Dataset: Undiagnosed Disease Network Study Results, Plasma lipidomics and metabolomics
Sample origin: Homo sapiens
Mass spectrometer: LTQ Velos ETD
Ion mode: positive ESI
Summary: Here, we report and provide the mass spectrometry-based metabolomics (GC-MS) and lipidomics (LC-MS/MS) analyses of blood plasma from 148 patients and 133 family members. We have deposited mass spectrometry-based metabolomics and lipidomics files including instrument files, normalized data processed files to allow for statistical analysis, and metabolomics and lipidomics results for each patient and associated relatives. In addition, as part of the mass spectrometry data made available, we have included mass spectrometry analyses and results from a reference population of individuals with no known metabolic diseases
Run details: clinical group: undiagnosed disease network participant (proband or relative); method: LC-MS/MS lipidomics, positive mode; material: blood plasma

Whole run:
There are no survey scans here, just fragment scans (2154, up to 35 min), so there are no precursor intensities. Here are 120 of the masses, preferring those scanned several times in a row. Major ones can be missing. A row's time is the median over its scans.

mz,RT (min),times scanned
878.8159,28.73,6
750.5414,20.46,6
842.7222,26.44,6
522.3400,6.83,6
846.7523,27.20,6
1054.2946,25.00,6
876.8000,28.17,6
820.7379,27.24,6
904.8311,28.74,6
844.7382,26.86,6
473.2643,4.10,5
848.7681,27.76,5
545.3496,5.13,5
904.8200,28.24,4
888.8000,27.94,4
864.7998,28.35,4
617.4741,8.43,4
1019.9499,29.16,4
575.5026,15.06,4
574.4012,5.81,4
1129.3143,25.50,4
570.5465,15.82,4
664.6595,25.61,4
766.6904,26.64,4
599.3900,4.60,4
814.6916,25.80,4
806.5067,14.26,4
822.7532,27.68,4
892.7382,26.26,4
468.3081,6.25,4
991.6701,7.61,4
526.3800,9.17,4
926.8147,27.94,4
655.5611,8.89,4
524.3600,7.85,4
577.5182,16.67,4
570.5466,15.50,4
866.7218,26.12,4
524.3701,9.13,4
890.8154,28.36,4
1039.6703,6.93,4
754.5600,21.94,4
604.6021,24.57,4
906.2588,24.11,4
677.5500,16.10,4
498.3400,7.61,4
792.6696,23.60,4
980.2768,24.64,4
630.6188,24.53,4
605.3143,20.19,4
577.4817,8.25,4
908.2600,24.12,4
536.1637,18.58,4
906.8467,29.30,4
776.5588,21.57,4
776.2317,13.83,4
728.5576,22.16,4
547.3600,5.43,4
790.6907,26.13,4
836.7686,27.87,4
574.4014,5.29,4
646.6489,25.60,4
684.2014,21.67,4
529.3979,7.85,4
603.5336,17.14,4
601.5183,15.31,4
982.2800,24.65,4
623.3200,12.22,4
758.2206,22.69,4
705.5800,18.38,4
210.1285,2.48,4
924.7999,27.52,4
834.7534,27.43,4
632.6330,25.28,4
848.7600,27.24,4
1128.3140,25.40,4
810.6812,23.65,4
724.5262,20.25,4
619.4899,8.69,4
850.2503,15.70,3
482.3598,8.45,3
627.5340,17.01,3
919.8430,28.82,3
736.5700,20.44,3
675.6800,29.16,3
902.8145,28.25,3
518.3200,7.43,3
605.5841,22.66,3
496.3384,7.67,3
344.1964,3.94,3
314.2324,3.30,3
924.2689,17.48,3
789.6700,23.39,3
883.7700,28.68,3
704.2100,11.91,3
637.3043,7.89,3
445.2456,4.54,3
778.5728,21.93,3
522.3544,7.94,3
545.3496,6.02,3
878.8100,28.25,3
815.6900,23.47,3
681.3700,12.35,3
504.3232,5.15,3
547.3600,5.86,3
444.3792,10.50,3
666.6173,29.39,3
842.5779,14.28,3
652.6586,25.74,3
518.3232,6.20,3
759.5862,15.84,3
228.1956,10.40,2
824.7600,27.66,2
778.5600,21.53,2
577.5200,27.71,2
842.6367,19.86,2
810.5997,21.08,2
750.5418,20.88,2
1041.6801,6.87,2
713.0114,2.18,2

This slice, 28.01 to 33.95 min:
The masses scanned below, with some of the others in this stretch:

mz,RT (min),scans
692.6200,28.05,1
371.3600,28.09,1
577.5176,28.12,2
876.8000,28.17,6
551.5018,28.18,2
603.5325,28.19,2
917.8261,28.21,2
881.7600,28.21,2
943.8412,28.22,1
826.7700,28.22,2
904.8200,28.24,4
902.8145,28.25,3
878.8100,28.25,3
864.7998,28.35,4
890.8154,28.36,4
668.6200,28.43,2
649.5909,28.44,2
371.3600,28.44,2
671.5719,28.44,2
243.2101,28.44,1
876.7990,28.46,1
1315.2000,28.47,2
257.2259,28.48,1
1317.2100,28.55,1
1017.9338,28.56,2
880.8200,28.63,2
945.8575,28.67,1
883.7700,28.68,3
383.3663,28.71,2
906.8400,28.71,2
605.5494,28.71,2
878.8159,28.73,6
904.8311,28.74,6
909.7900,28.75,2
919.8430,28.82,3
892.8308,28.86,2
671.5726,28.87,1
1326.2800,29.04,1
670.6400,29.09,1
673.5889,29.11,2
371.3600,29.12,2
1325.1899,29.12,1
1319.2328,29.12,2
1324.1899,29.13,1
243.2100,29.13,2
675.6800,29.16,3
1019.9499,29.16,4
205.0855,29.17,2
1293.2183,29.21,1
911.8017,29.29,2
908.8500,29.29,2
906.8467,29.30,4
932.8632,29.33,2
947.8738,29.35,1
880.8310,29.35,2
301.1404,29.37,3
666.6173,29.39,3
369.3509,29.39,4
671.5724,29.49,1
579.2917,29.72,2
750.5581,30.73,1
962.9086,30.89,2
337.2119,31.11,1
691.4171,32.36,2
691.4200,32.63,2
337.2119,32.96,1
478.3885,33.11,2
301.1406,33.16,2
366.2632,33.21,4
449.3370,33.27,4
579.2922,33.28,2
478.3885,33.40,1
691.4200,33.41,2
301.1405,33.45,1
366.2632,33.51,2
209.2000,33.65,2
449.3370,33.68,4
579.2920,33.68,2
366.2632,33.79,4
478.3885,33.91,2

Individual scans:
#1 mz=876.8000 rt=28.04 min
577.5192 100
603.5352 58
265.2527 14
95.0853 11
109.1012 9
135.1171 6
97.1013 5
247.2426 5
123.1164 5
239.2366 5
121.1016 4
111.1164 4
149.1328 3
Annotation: Level 3: TG 52:2 | C55H102O6 | [M+NH4]+.
Fragment ions: 603.5352 = C39H71O4+ | 577.5192 = C37H69O4+ | 265.2527 = C18H33O+ | 247.2426 = C18H31+ | 239.2366 = C16H31O+ | 135.1171 = C10H15+ | 123.1164 = C9H15+ | 109.1012 = C8H13+ | 97.1013 = C7H13+ | 95.0853 = C7H11+

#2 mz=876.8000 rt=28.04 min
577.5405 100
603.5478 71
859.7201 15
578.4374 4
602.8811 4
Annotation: Best ion formula, uncertain: C55H106NO6+.

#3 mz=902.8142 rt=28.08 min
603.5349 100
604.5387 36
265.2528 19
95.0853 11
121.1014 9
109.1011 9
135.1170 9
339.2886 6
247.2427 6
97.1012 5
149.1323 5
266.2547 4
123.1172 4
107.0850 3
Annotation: Lipid: TG 54:3 (C57H104O6, [M+NH4]+).
Fragment ions: 603.5349 = C39H71O4+ | 339.2886 = C21H39O3+ | 265.2528 = C18H33O+ | 247.2427 = C18H31+ | 149.1323 = C11H17+ | 135.1170 = C10H15+ | 121.1014 = C9H13+ | 109.1011 = C8H13+ | 97.1012 = C7H13+ | 95.0853 = C7H11+

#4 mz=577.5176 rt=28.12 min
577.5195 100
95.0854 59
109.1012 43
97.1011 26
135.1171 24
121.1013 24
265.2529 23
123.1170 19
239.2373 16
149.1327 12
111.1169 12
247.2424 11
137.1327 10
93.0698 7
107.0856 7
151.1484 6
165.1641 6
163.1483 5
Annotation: The ion is C37H69O4+. Class: Glycerolipids.
Fragment ions: 577.5195 = C37H69O4+ precursor | 265.2529 = C18H33O+ | 247.2424 = C18H31+ | 239.2373 = C16H31O+ | 165.1641 = C12H21+ | 163.1483 = C12H19+ | 151.1484 = C11H19+ | 149.1327 = C11H17+ | 137.1327 = C10H17+ | 135.1171 = C10H15+ | 123.1170 = C9H15+ | 121.1013 = C9H13+ | 111.1169 = C8H15+ | 109.1012 = C8H13+ | 107.0856 = C8H11+ | 97.1011 = C7H13+ | 95.0854 = C7H11+ | 93.0698 = C7H9+

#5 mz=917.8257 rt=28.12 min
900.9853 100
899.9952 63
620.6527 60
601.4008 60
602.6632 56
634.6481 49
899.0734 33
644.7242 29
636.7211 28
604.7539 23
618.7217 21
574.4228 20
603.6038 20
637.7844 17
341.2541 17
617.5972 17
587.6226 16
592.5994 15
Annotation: Best ion formula, uncertain: C57H109N2O6+. This scan alone may not settle the call.

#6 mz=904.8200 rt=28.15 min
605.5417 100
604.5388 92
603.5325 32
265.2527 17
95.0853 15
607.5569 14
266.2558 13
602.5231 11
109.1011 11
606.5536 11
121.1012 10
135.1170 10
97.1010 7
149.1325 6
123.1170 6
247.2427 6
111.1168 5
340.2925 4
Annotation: Best ion formula, uncertain: C57H108NO6+. What was isolated is the M+2 isotope of that ion.

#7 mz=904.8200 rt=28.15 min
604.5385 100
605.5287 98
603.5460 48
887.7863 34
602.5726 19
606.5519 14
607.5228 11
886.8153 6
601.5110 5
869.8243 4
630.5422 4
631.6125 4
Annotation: Best ion formula, uncertain: C57H108NO6+. What was isolated is the M+2 isotope of that ion.

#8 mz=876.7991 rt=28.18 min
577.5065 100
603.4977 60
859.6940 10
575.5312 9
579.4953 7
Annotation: Best ion formula, uncertain: C55H106NO6+.
Fragment ions: 577.5065 = C36H67NO4+•

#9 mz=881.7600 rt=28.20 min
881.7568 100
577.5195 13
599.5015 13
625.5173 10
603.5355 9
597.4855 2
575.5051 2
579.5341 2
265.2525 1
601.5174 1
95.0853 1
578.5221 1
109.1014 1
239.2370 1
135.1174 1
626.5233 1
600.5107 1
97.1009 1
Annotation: Likely formula C55H102O6 ([M+Na]+, ion C55H102NaO6+). Class: Glycerolipids.
Fragment ions: 881.7568 = C55H102NaO6+ precursor | 625.5173 = C39H70NaO4+ | 603.5355 = C39H71O4+ | 597.4855 = C37H66NaO4+ | 577.5195 = C37H69O4+ | 575.5051 = C37H67O4+ | 265.2525 = C18H33O+ | 239.2370 = C16H31O+ | 135.1174 = C10H15+ | 109.1014 = C8H13+ | 95.0853 = C7H11+

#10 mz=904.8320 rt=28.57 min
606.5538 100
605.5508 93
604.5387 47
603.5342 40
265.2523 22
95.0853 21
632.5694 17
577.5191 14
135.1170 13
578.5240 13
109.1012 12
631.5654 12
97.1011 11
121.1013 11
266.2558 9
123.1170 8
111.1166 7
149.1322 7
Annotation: Lipid: TG 54:2 (C57H106O6, [M+NH4]+).
Fragment ions: 631.5654 = C41H75O4+ | 605.5508 = C39H73O4+ | 603.5342 = C39H71O4+ | 577.5191 = C37H69O4+ | 265.2523 = C18H33O+ | 149.1322 = C11H17+ | 135.1170 = C10H15+ | 123.1170 = C9H15+ | 121.1013 = C9H13+ | 111.1166 = C8H15+ | 109.1012 = C8H13+ | 97.1011 = C7H13+ | 95.0853 = C7H11+

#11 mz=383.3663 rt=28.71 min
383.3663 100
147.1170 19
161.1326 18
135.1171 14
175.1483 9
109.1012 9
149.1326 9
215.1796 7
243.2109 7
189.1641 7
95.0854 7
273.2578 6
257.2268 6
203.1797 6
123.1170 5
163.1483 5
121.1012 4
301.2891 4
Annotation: The ion is C28H47+. Class: Steroids and steroid derivatives.
Fragment ions: 383.3663 = C28H47+ precursor | 301.2891 = C22H37+ | 273.2578 = C20H33+ | 257.2268 = C19H29+ | 243.2109 = C18H27+ | 215.1796 = C16H23+ | 203.1797 = C15H23+ | 189.1641 = C14H21+ | 175.1483 = C13H19+ | 163.1483 = C12H19+ | 161.1326 = C12H17+ | 149.1326 = C11H17+ | 147.1170 = C11H15+ | 135.1171 = C10H15+ | 123.1170 = C9H15+ | 121.1012 = C9H13+ | 109.1012 = C8H13+ | 95.0854 = C7H11+

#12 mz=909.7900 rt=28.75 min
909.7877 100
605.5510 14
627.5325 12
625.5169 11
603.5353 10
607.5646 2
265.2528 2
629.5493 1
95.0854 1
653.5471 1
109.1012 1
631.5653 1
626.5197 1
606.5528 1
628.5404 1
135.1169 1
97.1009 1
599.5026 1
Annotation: Elutes with scan 10, and together they fit one molecule, C57H106O6, as [M+NH4]+ there and [M+Na]+ here. The ion is then C57H106NaO6+.
Fragment ions: 909.7877 = C57H106NaO6+ precursor | 653.5471 = C41H74NaO4+ | 627.5325 = C39H72NaO4+ | 625.5169 = C39H70NaO4+ | 605.5510 = C39H73O4+ | 603.5353 = C39H71O4+ | 265.2528 = C18H33O+ | 135.1169 = C10H15+ | 109.1012 = C8H13+ | 97.1009 = C7H13+ | 95.0854 = C7H11+

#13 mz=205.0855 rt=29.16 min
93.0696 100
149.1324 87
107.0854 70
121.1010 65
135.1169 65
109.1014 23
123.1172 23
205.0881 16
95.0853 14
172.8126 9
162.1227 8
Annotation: The ion is C12H13O3+.
Fragment ions: 205.0881 = C12H13O3+ precursor | 121.1010 = C9H13+ | 107.0854 = C8H11+ | 93.0696 = C7H9+

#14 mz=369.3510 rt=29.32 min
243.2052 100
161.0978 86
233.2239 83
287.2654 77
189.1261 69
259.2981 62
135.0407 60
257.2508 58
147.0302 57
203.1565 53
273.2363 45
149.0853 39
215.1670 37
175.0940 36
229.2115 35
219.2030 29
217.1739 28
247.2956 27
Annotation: Best ion formula, uncertain: C27H45+. This scan alone may not settle the call. Some main peaks are unassigned, so the spectrum may be mixed.

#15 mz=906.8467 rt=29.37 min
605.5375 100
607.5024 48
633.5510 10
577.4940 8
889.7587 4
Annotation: Best ion formula, uncertain: C57H112NO6+.
Fragment ions: 605.5375 = C38H71NO4+•

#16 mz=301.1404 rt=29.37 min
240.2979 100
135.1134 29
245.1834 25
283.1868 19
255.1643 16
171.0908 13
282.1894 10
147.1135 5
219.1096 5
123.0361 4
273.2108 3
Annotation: Best ion formula, uncertain: C16H22NaO4+. This scan alone may not settle the call. Some main peaks are unassigned, so the spectrum may be mixed.

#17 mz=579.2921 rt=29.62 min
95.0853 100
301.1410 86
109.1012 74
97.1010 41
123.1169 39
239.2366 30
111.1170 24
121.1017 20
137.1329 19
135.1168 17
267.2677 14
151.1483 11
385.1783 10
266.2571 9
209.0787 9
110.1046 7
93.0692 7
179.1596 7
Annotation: Best ion formula, uncertain: C32H44NaO8+. This ion alone may not settle the call.
Fragment ions: 385.1783 = C24H26NaO3+ | 301.1410 = C16H22NaO4+ | 267.2677 = C18H35O+ | 239.2366 = C16H31O+ | 209.0787 = C9H14NaO4+ | 151.1483 = C11H19+ | 137.1329 = C10H17+ | 135.1168 = C10H15+ | 123.1169 = C9H15+ | 121.1017 = C9H13+ | 111.1170 = C8H15+ | 109.1012 = C8H13+ | 97.1010 = C7H13+ | 95.0853 = C7H11+ | 93.0692 = C7H9+

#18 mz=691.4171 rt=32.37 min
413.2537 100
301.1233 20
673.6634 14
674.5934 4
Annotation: Best ion formula, uncertain: C40H60NaO8+. This scan alone may not settle the call.
Fragment ions: 413.2537 = C22H37O7+ | 301.1233 = C21H17O2+

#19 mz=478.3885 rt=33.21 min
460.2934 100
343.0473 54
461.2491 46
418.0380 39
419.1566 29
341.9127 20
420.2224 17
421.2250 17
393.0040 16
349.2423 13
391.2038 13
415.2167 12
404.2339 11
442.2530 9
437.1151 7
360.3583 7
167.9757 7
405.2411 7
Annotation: Best ion formula, uncertain: C29H52NO4+. This scan alone may not settle the call. Some main peaks are unassigned, so the spectrum may be mixed.

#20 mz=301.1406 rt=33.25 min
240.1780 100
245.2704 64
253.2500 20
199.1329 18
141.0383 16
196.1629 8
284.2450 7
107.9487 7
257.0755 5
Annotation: The ion is C16H22NaO4+. This ion alone may not settle the call. Some main peaks are unassigned, so the spectrum may be mixed.

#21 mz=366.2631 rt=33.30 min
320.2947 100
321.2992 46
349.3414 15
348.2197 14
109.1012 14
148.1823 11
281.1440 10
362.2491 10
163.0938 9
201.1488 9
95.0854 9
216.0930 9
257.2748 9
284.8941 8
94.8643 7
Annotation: Best ion formula, uncertain: C21H36NO4+. This scan alone may not settle the call.

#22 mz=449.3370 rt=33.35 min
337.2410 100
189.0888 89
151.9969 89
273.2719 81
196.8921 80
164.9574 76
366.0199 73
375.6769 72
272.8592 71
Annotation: Best ion formula, uncertain: C26H45N2O4+. This scan alone may not settle the call.

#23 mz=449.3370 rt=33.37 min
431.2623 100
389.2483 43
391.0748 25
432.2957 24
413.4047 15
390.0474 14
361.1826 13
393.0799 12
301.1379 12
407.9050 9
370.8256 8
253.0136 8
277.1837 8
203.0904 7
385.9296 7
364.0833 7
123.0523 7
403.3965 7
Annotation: Best ion formula, uncertain: C26H45N2O4+. This scan alone may not settle the call. Some main peaks are unassigned, so the spectrum may be mixed.

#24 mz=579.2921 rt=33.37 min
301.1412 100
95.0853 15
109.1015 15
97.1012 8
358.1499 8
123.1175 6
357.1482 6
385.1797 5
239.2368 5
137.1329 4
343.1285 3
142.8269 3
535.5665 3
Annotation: Best ion formula, uncertain: C32H44NaO8+.
Fragment ions: 301.1412 = C16H22NaO4+ | 239.2368 = C16H31O+ | 123.1175 = C9H15+ | 109.1015 = C8H13+ | 97.1012 = C7H13+ | 95.0853 = C7H11+

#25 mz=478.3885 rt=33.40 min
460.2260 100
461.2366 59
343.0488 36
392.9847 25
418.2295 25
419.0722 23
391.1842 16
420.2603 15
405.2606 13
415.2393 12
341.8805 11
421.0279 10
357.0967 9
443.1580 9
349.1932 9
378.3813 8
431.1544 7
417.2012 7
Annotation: Best ion formula, uncertain: C29H52NO4+. Some main peaks are unassigned, so the spectrum may be mixed.

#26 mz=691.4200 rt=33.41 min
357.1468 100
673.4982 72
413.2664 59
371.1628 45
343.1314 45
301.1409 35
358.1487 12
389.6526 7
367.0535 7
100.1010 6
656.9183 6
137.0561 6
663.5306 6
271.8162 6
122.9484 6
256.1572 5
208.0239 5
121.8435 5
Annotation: Best ion formula, uncertain: C40H60NaO8+. This scan alone may not settle the call.
Fragment ions: 413.2664 = C24H38NaO4+ | 371.1628 = C23H24NaO3+ | 357.1468 = C22H22NaO3+ | 343.1314 = C21H20NaO3+ | 301.1409 = C16H22NaO4+

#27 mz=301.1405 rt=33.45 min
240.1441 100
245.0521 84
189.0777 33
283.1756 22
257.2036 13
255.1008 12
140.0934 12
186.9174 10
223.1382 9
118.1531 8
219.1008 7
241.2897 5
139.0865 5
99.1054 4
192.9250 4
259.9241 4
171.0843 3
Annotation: Best ion formula, uncertain: C16H22NaO4+. This scan alone may not settle the call. Some main peaks are unassigned, so the spectrum may be mixed.

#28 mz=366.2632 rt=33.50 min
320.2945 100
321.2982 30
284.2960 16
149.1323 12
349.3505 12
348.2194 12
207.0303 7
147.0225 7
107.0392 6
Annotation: Best ion formula, uncertain: C21H36NO4+. This scan alone may not settle the call.

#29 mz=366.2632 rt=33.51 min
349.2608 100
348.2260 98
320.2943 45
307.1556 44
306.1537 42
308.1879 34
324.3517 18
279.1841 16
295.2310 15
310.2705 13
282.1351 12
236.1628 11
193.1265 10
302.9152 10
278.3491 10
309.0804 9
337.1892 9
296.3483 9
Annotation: Best ion formula, uncertain: C21H36NO4+. Some main peaks are unassigned, so the spectrum may be mixed.

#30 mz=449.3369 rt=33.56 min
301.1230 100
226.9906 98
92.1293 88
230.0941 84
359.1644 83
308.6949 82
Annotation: Best ion formula, uncertain: C26H45N2O4+. This scan alone may not settle the call.

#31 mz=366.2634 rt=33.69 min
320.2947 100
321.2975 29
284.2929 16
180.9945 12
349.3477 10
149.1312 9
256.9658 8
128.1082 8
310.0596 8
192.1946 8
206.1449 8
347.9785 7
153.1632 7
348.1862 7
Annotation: Best ion formula, uncertain: C21H36NO4+. This scan alone may not settle the call.

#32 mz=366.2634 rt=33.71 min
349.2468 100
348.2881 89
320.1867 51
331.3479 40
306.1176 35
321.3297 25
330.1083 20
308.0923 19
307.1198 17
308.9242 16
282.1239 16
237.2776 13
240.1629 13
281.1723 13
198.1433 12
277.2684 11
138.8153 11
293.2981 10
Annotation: Best ion formula, uncertain: C21H36NO4+. This scan alone may not settle the call. Some main peaks are unassigned, so the spectrum may be mixed.

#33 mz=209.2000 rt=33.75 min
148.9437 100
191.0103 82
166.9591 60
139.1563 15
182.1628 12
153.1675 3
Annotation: Reads as siloxane background ion. This scan alone may not settle the call.

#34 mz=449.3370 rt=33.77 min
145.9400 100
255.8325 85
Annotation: Best ion formula, uncertain: C26H45N2O4+. This scan alone may not settle the call.

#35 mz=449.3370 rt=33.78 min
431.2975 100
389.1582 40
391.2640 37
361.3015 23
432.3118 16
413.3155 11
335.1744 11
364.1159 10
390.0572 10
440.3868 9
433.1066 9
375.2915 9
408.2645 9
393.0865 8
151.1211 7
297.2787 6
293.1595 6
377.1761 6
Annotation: Best ion formula, uncertain: C26H45N2O4+. This scan alone may not settle the call. Some main peaks are unassigned, so the spectrum may be mixed.

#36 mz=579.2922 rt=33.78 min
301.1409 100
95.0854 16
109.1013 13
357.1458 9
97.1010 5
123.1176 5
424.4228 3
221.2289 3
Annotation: Best ion formula, uncertain: C32H44NaO8+.
Fragment ions: 357.1458 = C22H22NaO3+ | 301.1409 = C16H22NaO4+ | 123.1176 = C9H15+ | 109.1013 = C8H13+ | 97.1010 = C7H13+ | 95.0854 = C7H11+

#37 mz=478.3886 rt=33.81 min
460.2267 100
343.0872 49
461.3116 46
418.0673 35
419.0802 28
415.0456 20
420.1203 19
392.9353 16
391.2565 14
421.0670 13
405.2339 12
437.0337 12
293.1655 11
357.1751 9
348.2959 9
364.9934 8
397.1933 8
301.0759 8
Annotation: Best ion formula, uncertain: C29H52NO4+. Some main peaks are unassigned, so the spectrum may be mixed.

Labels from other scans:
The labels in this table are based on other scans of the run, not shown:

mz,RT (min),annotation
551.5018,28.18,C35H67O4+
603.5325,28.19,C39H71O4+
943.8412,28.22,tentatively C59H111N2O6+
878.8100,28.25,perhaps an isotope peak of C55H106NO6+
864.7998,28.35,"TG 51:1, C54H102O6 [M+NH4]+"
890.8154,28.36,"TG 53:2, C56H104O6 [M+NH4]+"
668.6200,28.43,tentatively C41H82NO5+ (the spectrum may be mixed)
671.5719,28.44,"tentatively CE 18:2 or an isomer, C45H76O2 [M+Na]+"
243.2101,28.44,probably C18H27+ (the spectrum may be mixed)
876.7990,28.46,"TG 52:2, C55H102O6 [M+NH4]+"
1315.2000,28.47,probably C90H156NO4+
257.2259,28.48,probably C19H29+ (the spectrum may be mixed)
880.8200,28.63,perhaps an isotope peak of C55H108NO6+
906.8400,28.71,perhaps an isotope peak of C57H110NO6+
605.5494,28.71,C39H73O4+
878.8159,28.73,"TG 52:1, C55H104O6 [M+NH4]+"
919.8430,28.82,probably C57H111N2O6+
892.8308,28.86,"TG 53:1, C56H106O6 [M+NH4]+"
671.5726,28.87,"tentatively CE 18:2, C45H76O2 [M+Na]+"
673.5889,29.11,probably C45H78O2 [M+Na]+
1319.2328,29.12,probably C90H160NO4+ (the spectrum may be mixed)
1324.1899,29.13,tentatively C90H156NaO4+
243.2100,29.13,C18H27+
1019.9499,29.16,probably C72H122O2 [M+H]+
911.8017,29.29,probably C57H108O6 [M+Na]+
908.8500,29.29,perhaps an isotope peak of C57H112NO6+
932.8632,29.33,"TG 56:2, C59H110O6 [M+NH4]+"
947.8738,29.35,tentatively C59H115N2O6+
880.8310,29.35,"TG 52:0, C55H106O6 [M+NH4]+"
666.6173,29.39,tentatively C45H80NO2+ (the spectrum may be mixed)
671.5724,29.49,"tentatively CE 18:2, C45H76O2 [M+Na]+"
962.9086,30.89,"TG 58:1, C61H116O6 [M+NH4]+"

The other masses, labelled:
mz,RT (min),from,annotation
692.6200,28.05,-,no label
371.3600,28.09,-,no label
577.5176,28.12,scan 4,C37H69O4+
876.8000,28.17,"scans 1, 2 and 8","TG 52:2, C55H102O6 [M+NH4]+"
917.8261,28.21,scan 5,tentatively C57H109N2O6+
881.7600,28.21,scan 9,probably C55H102O6 [M+Na]+
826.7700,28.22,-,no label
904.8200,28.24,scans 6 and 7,perhaps an isotope peak of C57H108NO6+
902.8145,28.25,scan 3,"TG 54:3, C57H104O6 [M+NH4]+"
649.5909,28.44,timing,probably [M+H]+ of the molecule that gives 671.5719 (tentatively CE 18:2 or an isomer)
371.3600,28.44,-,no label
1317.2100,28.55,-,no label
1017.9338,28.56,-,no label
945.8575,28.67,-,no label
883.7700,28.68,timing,probably [M+Na]+ of the molecule that gives 878.8159 (TG 52:1)
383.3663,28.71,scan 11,C28H47+
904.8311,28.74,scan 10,"TG 54:2, C57H106O6 [M+NH4]+"
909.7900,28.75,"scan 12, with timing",probably [M+Na]+ of the molecule that gives 904.8311 (TG 54:2)
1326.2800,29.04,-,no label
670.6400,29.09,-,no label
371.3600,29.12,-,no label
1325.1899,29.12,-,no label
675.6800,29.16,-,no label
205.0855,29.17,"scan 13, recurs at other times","C12H13O3+ (perhaps background, or a peak's tail)"
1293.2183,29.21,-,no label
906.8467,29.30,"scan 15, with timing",probably [M+NH4]+ of the molecule that gives 911.8017 (C57H108O6)
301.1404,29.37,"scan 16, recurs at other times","tentatively C16H22NaO4+ (the spectrum may be mixed) (perhaps background, or a peak's tail)"
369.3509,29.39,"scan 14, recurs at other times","tentatively C27H45+ (the spectrum may be mixed) (perhaps background, or a peak's tail)"
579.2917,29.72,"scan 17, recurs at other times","tentatively C32H44NaO8+ (perhaps background, or a peak's tail)"
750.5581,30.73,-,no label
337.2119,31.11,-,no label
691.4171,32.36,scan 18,tentatively C40H60NaO8+
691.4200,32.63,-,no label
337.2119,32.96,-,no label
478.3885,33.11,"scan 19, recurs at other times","tentatively C29H52NO4+ (the spectrum may be mixed) (perhaps background, or a peak's tail)"
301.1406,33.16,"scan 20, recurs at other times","probably C16H22NaO4+ (the spectrum may be mixed) (perhaps background, or a peak's tail)"
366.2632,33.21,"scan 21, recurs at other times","tentatively C21H36NO4+ (perhaps background, or a peak's tail)"
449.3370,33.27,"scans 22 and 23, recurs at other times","tentatively C26H45N2O4+ (perhaps background, or a peak's tail)"
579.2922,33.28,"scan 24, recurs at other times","tentatively C32H44NaO8+ (perhaps background, or a peak's tail)"
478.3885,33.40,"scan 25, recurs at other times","tentatively C29H52NO4+ (the spectrum may be mixed) (perhaps background, or a peak's tail)"
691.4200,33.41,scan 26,tentatively C40H60NaO8+
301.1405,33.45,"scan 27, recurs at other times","tentatively C16H22NaO4+ (the spectrum may be mixed) (perhaps background, or a peak's tail)"
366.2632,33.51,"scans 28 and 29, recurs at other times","tentatively C21H36NO4+ (perhaps background, or a peak's tail)"
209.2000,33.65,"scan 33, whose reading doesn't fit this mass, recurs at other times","no label (perhaps background, or a peak's tail)"
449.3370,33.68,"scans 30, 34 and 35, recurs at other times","tentatively C26H45N2O4+ (perhaps background, or a peak's tail)"
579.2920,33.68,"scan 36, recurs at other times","tentatively C32H44NaO8+ (perhaps background, or a peak's tail)"
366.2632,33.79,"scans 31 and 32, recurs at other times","tentatively C21H36NO4+ (perhaps background, or a peak's tail)"
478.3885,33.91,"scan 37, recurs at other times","tentatively C29H52NO4+ (the spectrum may be mixed) (perhaps background, or a peak's tail)"

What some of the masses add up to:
- At 28.44 min, 2 masses probably come from one molecule, tentatively CE 18:2 or an isomer (C45H76O2): 671.5719 [M+Na]+ and 649.5909 [M+H]+.
- At 28.73 min, 2 masses probably come from one molecule, TG 52:1 (C55H104O6): 878.8159 [M+NH4]+ and 883.7700 [M+Na]+.
- At 28.74 min, 2 masses probably come from one molecule, TG 54:2 (C57H106O6): 904.8311 [M+NH4]+ and 909.7900 [M+Na]+.
- At 29.29 min, 2 masses probably come from one molecule, C57H108O6: 911.8017 [M+Na]+ and 906.8467 [M+NH4]+.